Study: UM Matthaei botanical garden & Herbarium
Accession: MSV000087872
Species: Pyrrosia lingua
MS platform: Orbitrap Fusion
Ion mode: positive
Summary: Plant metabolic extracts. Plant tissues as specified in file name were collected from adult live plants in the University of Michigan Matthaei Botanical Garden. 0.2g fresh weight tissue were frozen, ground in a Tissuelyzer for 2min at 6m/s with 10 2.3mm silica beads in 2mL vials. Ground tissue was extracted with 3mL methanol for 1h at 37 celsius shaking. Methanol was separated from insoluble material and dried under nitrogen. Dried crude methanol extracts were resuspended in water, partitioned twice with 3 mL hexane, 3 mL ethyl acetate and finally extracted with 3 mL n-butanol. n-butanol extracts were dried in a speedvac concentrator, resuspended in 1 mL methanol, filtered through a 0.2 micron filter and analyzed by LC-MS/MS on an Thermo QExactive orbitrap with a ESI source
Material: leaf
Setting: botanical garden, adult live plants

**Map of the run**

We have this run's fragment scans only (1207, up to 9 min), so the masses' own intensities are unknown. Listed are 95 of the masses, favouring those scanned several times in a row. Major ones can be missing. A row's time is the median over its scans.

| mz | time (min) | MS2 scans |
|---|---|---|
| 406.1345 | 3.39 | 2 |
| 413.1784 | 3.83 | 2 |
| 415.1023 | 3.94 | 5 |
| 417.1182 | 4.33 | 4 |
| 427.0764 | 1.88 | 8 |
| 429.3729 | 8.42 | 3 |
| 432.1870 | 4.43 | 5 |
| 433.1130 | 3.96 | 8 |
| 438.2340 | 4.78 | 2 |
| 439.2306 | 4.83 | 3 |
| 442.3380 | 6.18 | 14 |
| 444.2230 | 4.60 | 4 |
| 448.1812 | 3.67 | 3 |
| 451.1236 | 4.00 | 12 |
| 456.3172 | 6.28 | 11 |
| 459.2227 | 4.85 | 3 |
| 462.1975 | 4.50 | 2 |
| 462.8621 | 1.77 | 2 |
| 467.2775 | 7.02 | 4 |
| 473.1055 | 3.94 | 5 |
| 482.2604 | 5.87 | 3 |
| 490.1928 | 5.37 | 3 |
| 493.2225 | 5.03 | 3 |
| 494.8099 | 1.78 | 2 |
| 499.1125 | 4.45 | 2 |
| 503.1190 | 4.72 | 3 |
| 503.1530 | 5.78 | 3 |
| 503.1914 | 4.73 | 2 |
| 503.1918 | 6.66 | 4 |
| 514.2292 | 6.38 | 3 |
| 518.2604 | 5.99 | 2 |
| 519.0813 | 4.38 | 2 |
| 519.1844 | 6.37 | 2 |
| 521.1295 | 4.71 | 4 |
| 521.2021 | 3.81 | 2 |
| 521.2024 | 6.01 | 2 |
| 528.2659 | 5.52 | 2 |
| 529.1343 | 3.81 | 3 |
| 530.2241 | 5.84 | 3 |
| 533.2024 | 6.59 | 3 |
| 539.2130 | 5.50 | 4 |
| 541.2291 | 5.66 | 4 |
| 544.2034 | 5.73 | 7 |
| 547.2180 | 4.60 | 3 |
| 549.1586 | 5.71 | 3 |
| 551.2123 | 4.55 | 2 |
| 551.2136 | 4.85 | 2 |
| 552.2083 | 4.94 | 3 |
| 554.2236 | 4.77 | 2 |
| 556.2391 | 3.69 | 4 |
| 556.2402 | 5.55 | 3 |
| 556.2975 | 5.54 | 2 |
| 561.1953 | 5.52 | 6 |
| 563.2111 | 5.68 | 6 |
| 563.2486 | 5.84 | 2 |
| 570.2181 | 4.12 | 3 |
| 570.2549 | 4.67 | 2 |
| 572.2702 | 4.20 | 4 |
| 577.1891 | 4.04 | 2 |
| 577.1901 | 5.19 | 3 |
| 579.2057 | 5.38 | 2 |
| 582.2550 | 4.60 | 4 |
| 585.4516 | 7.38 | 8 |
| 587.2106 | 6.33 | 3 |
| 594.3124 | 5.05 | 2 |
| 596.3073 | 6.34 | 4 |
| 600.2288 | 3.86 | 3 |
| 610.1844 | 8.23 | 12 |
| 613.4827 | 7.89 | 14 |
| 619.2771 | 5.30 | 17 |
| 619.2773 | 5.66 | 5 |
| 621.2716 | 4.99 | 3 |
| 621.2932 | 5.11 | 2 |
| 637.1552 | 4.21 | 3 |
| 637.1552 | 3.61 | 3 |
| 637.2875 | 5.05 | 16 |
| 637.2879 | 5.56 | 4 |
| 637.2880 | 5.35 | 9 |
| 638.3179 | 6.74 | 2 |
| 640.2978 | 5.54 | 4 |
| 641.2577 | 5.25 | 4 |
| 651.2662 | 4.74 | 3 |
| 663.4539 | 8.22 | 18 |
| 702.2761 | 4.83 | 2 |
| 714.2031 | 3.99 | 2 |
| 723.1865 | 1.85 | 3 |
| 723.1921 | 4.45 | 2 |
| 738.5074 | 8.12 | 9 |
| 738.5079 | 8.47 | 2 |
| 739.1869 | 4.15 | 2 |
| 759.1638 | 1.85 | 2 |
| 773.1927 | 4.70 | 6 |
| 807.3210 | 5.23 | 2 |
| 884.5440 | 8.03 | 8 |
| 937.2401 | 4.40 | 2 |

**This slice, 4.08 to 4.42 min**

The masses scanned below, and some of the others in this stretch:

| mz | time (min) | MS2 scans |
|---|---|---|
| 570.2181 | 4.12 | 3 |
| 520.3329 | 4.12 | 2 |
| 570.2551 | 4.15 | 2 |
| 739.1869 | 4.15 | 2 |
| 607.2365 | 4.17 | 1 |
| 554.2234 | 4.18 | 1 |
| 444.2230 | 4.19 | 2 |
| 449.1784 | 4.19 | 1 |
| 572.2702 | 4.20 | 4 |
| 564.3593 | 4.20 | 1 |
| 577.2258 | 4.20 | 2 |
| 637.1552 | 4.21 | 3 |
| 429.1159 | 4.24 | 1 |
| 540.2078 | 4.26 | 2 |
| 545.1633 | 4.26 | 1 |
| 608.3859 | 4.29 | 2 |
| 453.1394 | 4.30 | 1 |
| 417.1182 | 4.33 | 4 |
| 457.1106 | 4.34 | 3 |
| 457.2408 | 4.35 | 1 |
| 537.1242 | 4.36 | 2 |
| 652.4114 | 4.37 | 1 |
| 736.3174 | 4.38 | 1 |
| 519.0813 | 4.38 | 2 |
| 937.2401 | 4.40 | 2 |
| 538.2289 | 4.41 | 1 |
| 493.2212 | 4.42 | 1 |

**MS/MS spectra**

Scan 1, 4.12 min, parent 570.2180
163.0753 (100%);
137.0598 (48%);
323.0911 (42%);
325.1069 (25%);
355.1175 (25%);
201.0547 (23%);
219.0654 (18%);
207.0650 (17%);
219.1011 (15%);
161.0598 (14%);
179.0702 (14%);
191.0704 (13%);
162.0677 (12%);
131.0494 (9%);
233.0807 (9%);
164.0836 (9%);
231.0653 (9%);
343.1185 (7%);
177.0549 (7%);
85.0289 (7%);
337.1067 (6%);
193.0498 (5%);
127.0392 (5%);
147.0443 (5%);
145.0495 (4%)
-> Likely formula C26H32O13 ([M+NH4]+, ion C26H36NO13+). Estimated probability 0.99.
Fragment ions: 343.1185 C19H19O6+; 233.0807 C13H13O4+; 231.0653 C13H11O4+; 219.1011 C13H15O3+; 219.0654 C12H11O4+; 207.0650 C11H11O4+; 201.0547 C12H9O3+; 193.0498 C10H9O4+; 191.0704 C11H11O3+; 179.0702 C10H11O3+; 177.0549 C10H9O3+; 163.0753 C10H11O2+; 162.0677 C10H10O2+•; 161.0598 C10H9O2+; 147.0443 C9H7O2+; 145.0495 C6H9O4+; 137.0598 C8H9O2+; 131.0494 C9H7O+; 127.0392 C6H7O3+; 85.0289 C4H5O2+

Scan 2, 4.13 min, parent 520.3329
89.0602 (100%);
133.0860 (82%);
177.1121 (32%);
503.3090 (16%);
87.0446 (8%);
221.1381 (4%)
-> Level 2: undecaethylene glycol | C22H46O12 | [M+NH4]+ | OCCOCCOCCOCCOCCOCCOCCOCCOCCOCCOCCO Stereochemistry is not determined. (Organic oxygen compounds > Organooxygen compounds).
Fragment ions: 503.3090 C22H47O12+ (NH3 lost); 221.1381 C10H21O5+ from *CCOCCOCCOCCOCCO; 177.1121 C8H17O4+ from *CCOCCOCCOCCO; 133.0860 C6H13O3+ from *CCOCCOCCO; 89.0602 C4H9O2+ from *CCOCCO; 87.0446 C4H7O2+

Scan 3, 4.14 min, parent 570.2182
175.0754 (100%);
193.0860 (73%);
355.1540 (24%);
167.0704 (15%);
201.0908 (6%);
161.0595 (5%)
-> Likely formula C26H32O13 ([M+NH4]+, ion C26H36NO13+). Estimated probability 0.75.
Candidates for C26H32O13 [M+NH4]+, with the chance of each: Lactucaside, COc1cc(C2OC(OC3OC(CO)C(O)C(O)C3O)C3C(c4ccc(O)c(OC)c4)OC(O)C23)ccc1O, p=0.29; COc1cc(C(OC2OC(CO)C(O)C(O)C2O)C2COC(=O)C2C(O)c2ccc(O)cc2)cc(OC)c1O, p=0.06; not listed, p=0.65
Fragment ions: 355.1540 C21H23O5+; 201.0908 C13H13O2+; 193.0860 C11H13O3+; 175.0754 C11H11O2+; 167.0704 C9H11O3+; 161.0595 C10H9O2+

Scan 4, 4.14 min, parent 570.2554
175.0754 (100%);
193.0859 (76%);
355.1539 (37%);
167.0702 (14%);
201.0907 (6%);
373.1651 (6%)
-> Likely formula C27H36O12 ([M+NH4]+, ion C27H40NO12+). Estimated probability 0.99.
Fragment ions: 373.1651 C21H25O6+; 201.0907 C13H13O2+; 193.0859 C11H13O3+; 175.0754 C11H11O2+; 167.0702 C9H11O3+

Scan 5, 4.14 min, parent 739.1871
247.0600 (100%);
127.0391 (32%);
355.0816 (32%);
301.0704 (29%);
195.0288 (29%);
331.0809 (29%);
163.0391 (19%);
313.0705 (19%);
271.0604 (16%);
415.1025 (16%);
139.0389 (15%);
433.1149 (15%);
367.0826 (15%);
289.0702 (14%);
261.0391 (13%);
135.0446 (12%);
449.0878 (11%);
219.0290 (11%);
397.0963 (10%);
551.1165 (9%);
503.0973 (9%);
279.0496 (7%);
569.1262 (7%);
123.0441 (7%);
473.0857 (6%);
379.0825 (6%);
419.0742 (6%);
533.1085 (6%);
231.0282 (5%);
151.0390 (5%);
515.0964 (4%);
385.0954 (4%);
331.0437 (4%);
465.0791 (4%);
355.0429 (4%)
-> Likely formula C36H34O17 ([M+H]+, ion C36H35O17+). Estimated probability 0.94.
Fragment ions: 533.1085 C28H21O11+; 515.0964 C28H19O10+; 503.0973 C27H19O10+; 449.0878 C24H17O9+; 433.1149 C21H21O10+; 415.1025 C21H19O9+; 379.0825 C21H15O7+; 367.0826 C20H15O7+; 355.0816 C19H15O7+; 331.0809 C17H15O7+; 313.0705 C17H13O6+; 301.0704 C16H13O6+; 289.0702 C15H13O6+; 279.0496 C13H11O7+; 271.0604 C15H11O5+; 261.0391 C13H9O6+; 247.0600 C13H11O5+; 219.0290 C11H7O5+; 195.0288 C9H7O5+; 163.0391 C9H7O3+; 151.0390 C8H7O3+; 139.0389 C7H7O3+; 135.0446 C8H7O2+; 127.0391 C6H7O3+; 123.0441 C7H7O2+

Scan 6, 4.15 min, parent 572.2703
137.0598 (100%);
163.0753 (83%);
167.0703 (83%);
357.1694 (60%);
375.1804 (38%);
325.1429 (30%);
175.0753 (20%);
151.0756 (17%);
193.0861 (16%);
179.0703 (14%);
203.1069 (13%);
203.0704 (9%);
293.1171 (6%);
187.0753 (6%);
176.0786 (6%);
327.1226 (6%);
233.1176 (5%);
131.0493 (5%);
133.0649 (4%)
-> Likely formula C27H38O12 ([M+NH4]+, ion C27H42NO12+). Estimated probability 0.99. Class: Lignan glycosides.
Candidates for C27H38O12 [M+NH4]+, with the chance of each: COc1cc(CC(COC2OC(CO)C(O)C(O)C2O)C(CO)Cc2cc(OC)c(O)c(OC)c2)ccc1O (in silico), p=0.11; COc1cc(CC(CO)C(COC2OC(CO)C(O)C(O)C2O)Cc2cc(OC)c(O)c(OC)c2)ccc1O (in silico), p=0.06; not listed, p=0.83
Fragment ions: 375.1804 C21H27O6+; 293.1171 C19H17O3+; 233.1176 C14H17O3+; 203.1069 C13H15O2+; 203.0704 C12H11O3+; 193.0861 C11H13O3+; 187.0753 C12H11O2+; 179.0703 C10H11O3+; 175.0753 C11H11O2+; 167.0703 C9H11O3+; 163.0753 C10H11O2+; 151.0756 C9H11O2+; 137.0598 C8H9O2+; 133.0649 C9H9O+; 131.0493 C9H7O+

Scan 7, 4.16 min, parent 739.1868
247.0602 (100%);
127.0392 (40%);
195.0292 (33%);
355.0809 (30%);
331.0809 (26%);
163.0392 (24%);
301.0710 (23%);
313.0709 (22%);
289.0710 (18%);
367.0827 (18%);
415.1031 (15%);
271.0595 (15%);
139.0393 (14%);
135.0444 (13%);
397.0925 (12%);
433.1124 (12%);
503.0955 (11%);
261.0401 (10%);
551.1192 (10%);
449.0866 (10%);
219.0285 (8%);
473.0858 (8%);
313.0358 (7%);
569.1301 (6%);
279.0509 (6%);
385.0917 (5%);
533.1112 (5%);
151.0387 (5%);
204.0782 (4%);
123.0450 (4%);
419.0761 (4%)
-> Likely formula C36H34O17 ([M+H]+, ion C36H35O17+). Estimated probability 0.95.
Fragment ions: 569.1301 C28H25O13+; 551.1192 C28H23O12+; 473.0858 C26H17O9+; 449.0866 C24H17O9+; 433.1124 C21H21O10+; 419.0761 C23H15O8+; 415.1031 C21H19O9+; 397.0925 C21H17O8+; 385.0917 C20H17O8+; 367.0827 C20H15O7+; 355.0809 C19H15O7+; 331.0809 C17H15O7+; 313.0709 C17H13O6+; 313.0358 C16H9O7+; 301.0710 C16H13O6+; 289.0710 C15H13O6+; 279.0509 C13H11O7+; 261.0401 C13H9O6+; 247.0602 C13H11O5+; 219.0285 C11H7O5+; 195.0292 C9H7O5+; 163.0392 C9H7O3+; 151.0387 C8H7O3+; 139.0393 C7H7O3+; 135.0444 C8H7O2+; 127.0392 C6H7O3+; 123.0450 C7H7O2+

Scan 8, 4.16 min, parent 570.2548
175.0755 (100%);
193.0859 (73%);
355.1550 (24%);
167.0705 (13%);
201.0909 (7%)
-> Likely formula C27H36O12 ([M+NH4]+, ion C27H40NO12+). Estimated probability 0.99.
Fragment ions: 201.0909 C13H13O2+; 193.0859 C11H13O3+; 175.0755 C11H11O2+; 167.0705 C9H11O3+

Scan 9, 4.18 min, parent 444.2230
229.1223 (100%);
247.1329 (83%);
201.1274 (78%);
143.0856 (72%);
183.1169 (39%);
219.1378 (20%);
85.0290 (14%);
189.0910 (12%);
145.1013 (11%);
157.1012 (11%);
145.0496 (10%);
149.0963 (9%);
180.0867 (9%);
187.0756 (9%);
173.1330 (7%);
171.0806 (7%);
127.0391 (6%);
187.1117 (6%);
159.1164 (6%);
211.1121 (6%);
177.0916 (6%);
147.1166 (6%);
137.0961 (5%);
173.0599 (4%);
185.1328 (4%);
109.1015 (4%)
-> Likely formula C21H30O9 ([M+NH4]+, ion C21H34NO9+). Estimated probability 0.91.
Fragment ions: 247.1329 C15H19O3+; 229.1223 C15H17O2+; 219.1378 C14H19O2+; 211.1121 C15H15O+; 201.1274 C14H17O+; 189.0910 C12H13O2+; 187.1117 C13H15O+; 187.0756 C12H11O2+; 185.1328 C14H17+; 183.1169 C14H15+; 180.0867 C6H14NO5+; 177.0916 C11H13O2+; 173.1330 C13H17+; 173.0599 C11H9O2+; 171.0806 C12H11O+; 159.1164 C12H15+; 157.1012 C12H13+; 149.0963 C10H13O+; 147.1166 C11H15+; 145.1013 C11H13+; 145.0496 C6H9O4+; 143.0856 C11H11+; 137.0961 C9H13O+; 127.0391 C6H7O3+; 109.1015 C8H13+; 85.0290 C4H5O2+

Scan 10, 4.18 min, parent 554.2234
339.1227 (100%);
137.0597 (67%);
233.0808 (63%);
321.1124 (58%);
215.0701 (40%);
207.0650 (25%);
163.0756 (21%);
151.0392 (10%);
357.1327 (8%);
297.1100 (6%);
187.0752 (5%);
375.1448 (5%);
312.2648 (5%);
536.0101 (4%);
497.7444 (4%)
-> Likely formula C26H32O12 ([M+NH4]+, ion C26H36NO12+). Estimated probability 0.99.
Fragment ions: 375.1448 C20H23O7+; 357.1327 C20H21O6+; 233.0808 C13H13O4+; 215.0701 C13H11O3+; 207.0650 C11H11O4+; 187.0752 C12H11O2+; 163.0756 C10H11O2+; 151.0392 C8H7O3+; 137.0597 C8H9O2+

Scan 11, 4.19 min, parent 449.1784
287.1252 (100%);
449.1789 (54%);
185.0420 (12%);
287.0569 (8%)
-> Appears at about the same time as scan 9, and together they fit one molecule, C21H30O9, as [M+NH4]+ there and [M+Na]+ here. The ion is then C21H30NaO9+.
Fragment ions: 449.1789 precursor; 287.1252 C15H20NaO4+; 185.0420 C6H10NaO5+

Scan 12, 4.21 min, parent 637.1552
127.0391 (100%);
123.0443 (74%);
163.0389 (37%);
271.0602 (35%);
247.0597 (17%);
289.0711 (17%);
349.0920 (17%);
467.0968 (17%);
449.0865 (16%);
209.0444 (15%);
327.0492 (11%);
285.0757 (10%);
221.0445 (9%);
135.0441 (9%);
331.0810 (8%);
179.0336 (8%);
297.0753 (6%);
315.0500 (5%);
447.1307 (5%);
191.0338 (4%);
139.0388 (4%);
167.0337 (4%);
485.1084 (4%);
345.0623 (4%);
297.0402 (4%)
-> [M+H]+ of C32H28O14, probably O=C(O)CC1c2c(O)cc(O)c(C3c4c(O)cc(O)cc4OC(c4ccc(O)c(O)c4)C3O)c2OC(c2ccc(O)c(O)c2)C1O. Estimated probability 0.73. Class: Flavonoids.
Candidates for C32H28O14 [M+H]+, with the chance of each: O=C(O)CC1c2c(O)cc(O)c(C3c4c(O)cc(O)cc4OC(c4ccc(O)c(O)c4)C3O)c2OC(c2ccc(O)c(O)c2)C1O, p=0.73; not listed, p=0.27
Fragment ions: 485.1084 C24H21O11+; 467.0968 C24H19O10+; 449.0865 C24H17O9+; 447.1307 C22H23O10+; 349.0920 C17H17O8+ from *c1c(O)cc(O)c2c1OC(c1ccc(O)c(O)c1)C(O)C2CC(=O)O; 345.0623 C17H13O8+; 331.0810 C17H15O7+; 315.0500 C16H11O7+; 297.0753 C17H13O5+; 297.0402 C16H9O6+; 289.0711 C15H13O6+ from *C1c2c(O)cc(O)cc2OC(c2ccc(O)c(O)c2)C1O; 285.0757 C16H13O5+; 271.0602 C15H11O5+; 247.0597 C13H11O5+; 221.0445 C11H9O5+; 209.0444 C10H9O5+; 191.0338 C10H7O4+; 179.0336 C9H7O4+; 167.0337 C8H7O4+; 163.0389 C9H7O3+; 139.0388 C7H7O3+; 135.0441 C8H7O2+; 127.0391 C6H7O3+; 123.0443 C7H7O2+

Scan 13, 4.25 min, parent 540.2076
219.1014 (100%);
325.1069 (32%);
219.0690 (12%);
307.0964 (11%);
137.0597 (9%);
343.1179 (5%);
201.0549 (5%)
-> Likely formula C25H30O12 ([M+NH4]+, ion C25H34NO12+). Estimated probability 0.93.
Fragment ions: 343.1179 C19H19O6+; 219.1014 C13H15O3+; 219.0690 C15H9NO+•; 201.0549 C12H9O3+; 137.0597 C8H9O2+

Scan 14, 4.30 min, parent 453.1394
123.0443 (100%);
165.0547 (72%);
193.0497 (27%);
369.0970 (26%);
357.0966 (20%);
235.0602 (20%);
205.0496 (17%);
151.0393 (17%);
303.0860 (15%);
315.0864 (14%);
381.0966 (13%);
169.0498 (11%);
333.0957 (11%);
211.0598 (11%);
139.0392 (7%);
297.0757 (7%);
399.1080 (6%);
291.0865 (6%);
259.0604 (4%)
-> Likely Aspalathin, O=C(CCc1ccc(O)c(O)c1)c1c(O)cc(O)c(C2OC(CO)C(O)C(O)C2O)c1O or a close isomer (C21H24O11, [M+H]+). Estimated probability 0.77.
Candidates for C21H24O11 [M+H]+, with the chance of each: Aspalathin, O=C(CCc1ccc(O)c(O)c1)c1c(O)cc(O)c(C2OC(CO)C(O)C(O)C2O)c1O, p=0.22; not listed, p=0.78
Fragment ions: 399.1080 C21H19O8+ (3 H2O lost); 381.0966 C21H17O7+; 369.0970 C20H17O7+; 357.0966 C19H17O7+; 315.0864 C17H15O6+; 303.0860 C16H15O6+; 291.0865 C15H15O6+; 259.0604 C14H11O5+; 235.0602 C12H11O5+; 211.0598 C10H11O5+; 205.0496 C11H9O4+; 193.0497 C10H9O4+; 169.0498 C8H9O4+; 165.0547 C9H9O3+; 151.0393 C8H7O3+; 139.0392 C7H7O3+; 123.0443 C7H7O2+

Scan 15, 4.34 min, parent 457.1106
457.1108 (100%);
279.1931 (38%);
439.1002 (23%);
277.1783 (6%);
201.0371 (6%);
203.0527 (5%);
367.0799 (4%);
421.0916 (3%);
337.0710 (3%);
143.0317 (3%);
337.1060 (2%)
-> Composition C21H22NaO10+; not identified further. A better scan would help confirm this.

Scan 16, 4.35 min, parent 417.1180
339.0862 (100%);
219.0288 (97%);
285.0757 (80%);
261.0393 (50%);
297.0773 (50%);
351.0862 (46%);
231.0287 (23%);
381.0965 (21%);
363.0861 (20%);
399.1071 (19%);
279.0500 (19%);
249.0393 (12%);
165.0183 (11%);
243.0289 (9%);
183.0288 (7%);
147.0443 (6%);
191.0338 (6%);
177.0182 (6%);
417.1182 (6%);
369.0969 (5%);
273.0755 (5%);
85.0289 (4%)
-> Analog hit: 1,5-anhydro-1-[2,4,6-trihydroxy-3-(4-hydroxybenzoyl)phenyl]-d-glucitol | O=C(c1ccc(O)cc1)c1c(O)cc(O)c(C2OC(CO)C(O)C(O)C2O)c1O | [M+H-H2O]+ | delta +26.0157 | +C2H2. Ion formula C21H21O9+. Suggests C2H2 more (two carbons and a double bond). The formula is firmer than the structure.
Fragment ions: 417.1182 precursor; 399.1071 C21H19O8+ (H2O lost); 381.0965 C21H17O7+ (2 H2O lost); 363.0861 C21H15O6+ (3 H2O lost); 351.0862 C20H15O6+; 339.0862 C19H15O6+ (C2H6O3 lost); 297.0773 C17H13O5+; 285.0757 C16H13O5+; 261.0393 C13H9O6+; 243.0289 C13H7O5+; 231.0287 C12H7O5+; 219.0288 C11H7O5+; 191.0338 C10H7O4+; 177.0182 C9H5O4+; 165.0183 C8H5O4+; 147.0443 C9H7O2+

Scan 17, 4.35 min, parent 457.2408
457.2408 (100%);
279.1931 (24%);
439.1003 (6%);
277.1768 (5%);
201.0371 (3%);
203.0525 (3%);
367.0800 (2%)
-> Likely formula C21H38O9 ([M+Na]+, ion C21H38NaO9+). Estimated probability 0.95.
Fragment ions: 457.2408 precursor; 279.1931 C15H28NaO3+; 277.1768 C15H26NaO3+; 203.0525 C6H12NaO6+; 201.0371 C6H10NaO6+

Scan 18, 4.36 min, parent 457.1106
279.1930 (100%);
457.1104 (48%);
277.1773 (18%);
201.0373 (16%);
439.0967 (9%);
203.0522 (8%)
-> Composition C21H22NaO10+; not identified further. A better scan would help confirm this.

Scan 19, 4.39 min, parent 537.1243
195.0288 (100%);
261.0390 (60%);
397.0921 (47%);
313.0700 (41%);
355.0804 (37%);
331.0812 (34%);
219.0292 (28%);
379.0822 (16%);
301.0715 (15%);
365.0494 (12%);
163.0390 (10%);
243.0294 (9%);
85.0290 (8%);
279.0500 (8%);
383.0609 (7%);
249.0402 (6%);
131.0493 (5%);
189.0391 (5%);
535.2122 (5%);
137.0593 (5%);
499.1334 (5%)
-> Likely formula C24H24O14 ([M+H]+, ion C24H25O14+). Estimated probability 0.97. Class: Flavonoids.
Candidates for C24H24O14 [M+H]+, with the chance of each: O=C(O)CC(=O)OCC1OC(c2c(O)cc(O)c3c2OC(c2ccc(O)c(O)c2)CC3=O)C(O)C(O)C1O (in silico), p=0.12; O=C(O)CC(=O)OCC1OC(c2c(O)cc3c(c2O)C(=O)CC(c2ccc(O)c(O)c2)O3)C(O)C(O)C1O (in silico), p=0.07; not listed, p=0.81
Fragment ions: 397.0921 C21H17O8+; 383.0609 C16H15O11+; 379.0822 C21H15O7+; 331.0812 C17H15O7+; 301.0715 C16H13O6+; 279.0500 C13H11O7+; 261.0390 C13H9O6+; 249.0402 C12H9O6+; 243.0294 C13H7O5+; 219.0292 C11H7O5+; 195.0288 C9H7O5+; 189.0391 C7H9O6+; 163.0390 C9H7O3+; 137.0593 C8H9O2+; 131.0493 C9H7O+; 85.0290 C4H5O2+

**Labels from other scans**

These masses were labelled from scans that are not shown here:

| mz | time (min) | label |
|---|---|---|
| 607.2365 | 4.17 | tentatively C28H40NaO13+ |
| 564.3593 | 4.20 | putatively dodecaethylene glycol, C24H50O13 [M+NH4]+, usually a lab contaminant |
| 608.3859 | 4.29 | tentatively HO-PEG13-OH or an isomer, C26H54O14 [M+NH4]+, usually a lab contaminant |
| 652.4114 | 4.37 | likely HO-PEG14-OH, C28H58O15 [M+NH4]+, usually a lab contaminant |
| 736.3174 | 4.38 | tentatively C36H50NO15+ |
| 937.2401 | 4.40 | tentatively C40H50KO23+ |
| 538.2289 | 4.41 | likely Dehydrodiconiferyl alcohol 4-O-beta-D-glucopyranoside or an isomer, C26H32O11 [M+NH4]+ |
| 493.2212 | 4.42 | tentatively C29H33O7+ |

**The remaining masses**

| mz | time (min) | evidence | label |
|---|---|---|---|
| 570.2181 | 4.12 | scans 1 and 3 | probably C26H32O13 [M+NH4]+ |
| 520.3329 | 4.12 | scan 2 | putatively undecaethylene glycol, C22H46O12 [M+NH4]+, usually a lab contaminant |
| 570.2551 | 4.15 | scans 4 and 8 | probably C27H36O12 [M+NH4]+ |
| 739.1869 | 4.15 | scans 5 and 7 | probably C36H34O17 [M+H]+ |
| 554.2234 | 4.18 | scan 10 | probably C26H32O12 [M+NH4]+ |
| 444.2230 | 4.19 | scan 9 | probably C21H30O9 [M+NH4]+ |
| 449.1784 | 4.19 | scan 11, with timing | probably [M+Na]+ of the molecule that gives 444.2230 (C21H30O9) |
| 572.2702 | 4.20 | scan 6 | probably C27H38O12 [M+NH4]+ |
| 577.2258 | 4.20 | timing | probably [M+Na]+ of the molecule that gives 572.2702 (C27H38O12) |
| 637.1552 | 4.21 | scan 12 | likely O=C(O)CC1c2c(O)cc(O)c(C3c4c(O)cc(O)cc4OC(c4ccc(O)c(O)c4)C3O)c2OC(c2ccc(O)c(O)c2)C1O, C32H28O14 [M+H]+ |
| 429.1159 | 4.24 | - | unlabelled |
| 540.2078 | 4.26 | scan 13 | probably C25H30O12 [M+NH4]+ |
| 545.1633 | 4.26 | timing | probably [M+Na]+ of the molecule that gives 540.2078 (C25H30O12) |
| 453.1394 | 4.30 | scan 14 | likely Aspalathin or an isomer, C21H24O11 [M+H]+ |
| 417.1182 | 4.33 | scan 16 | C21H21O9+ |
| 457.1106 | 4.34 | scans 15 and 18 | probably C21H22NaO10+ |
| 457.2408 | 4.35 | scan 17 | probably C21H38O9 [M+Na]+ |
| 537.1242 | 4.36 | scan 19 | probably C24H24O14 [M+H]+ |
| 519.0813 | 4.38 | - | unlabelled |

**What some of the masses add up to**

- At 4.19 min, 2 masses probably come from one molecule, C21H30O9: 444.2230 [M+NH4]+ and 449.1784 [M+Na]+.
- At 4.20 min, 2 masses probably come from one molecule, C27H38O12: 572.2702 [M+NH4]+ and 577.2258 [M+Na]+.
- At 4.26 min, 2 masses probably come from one molecule, C25H30O12: 540.2078 [M+NH4]+ and 545.1633 [M+Na]+.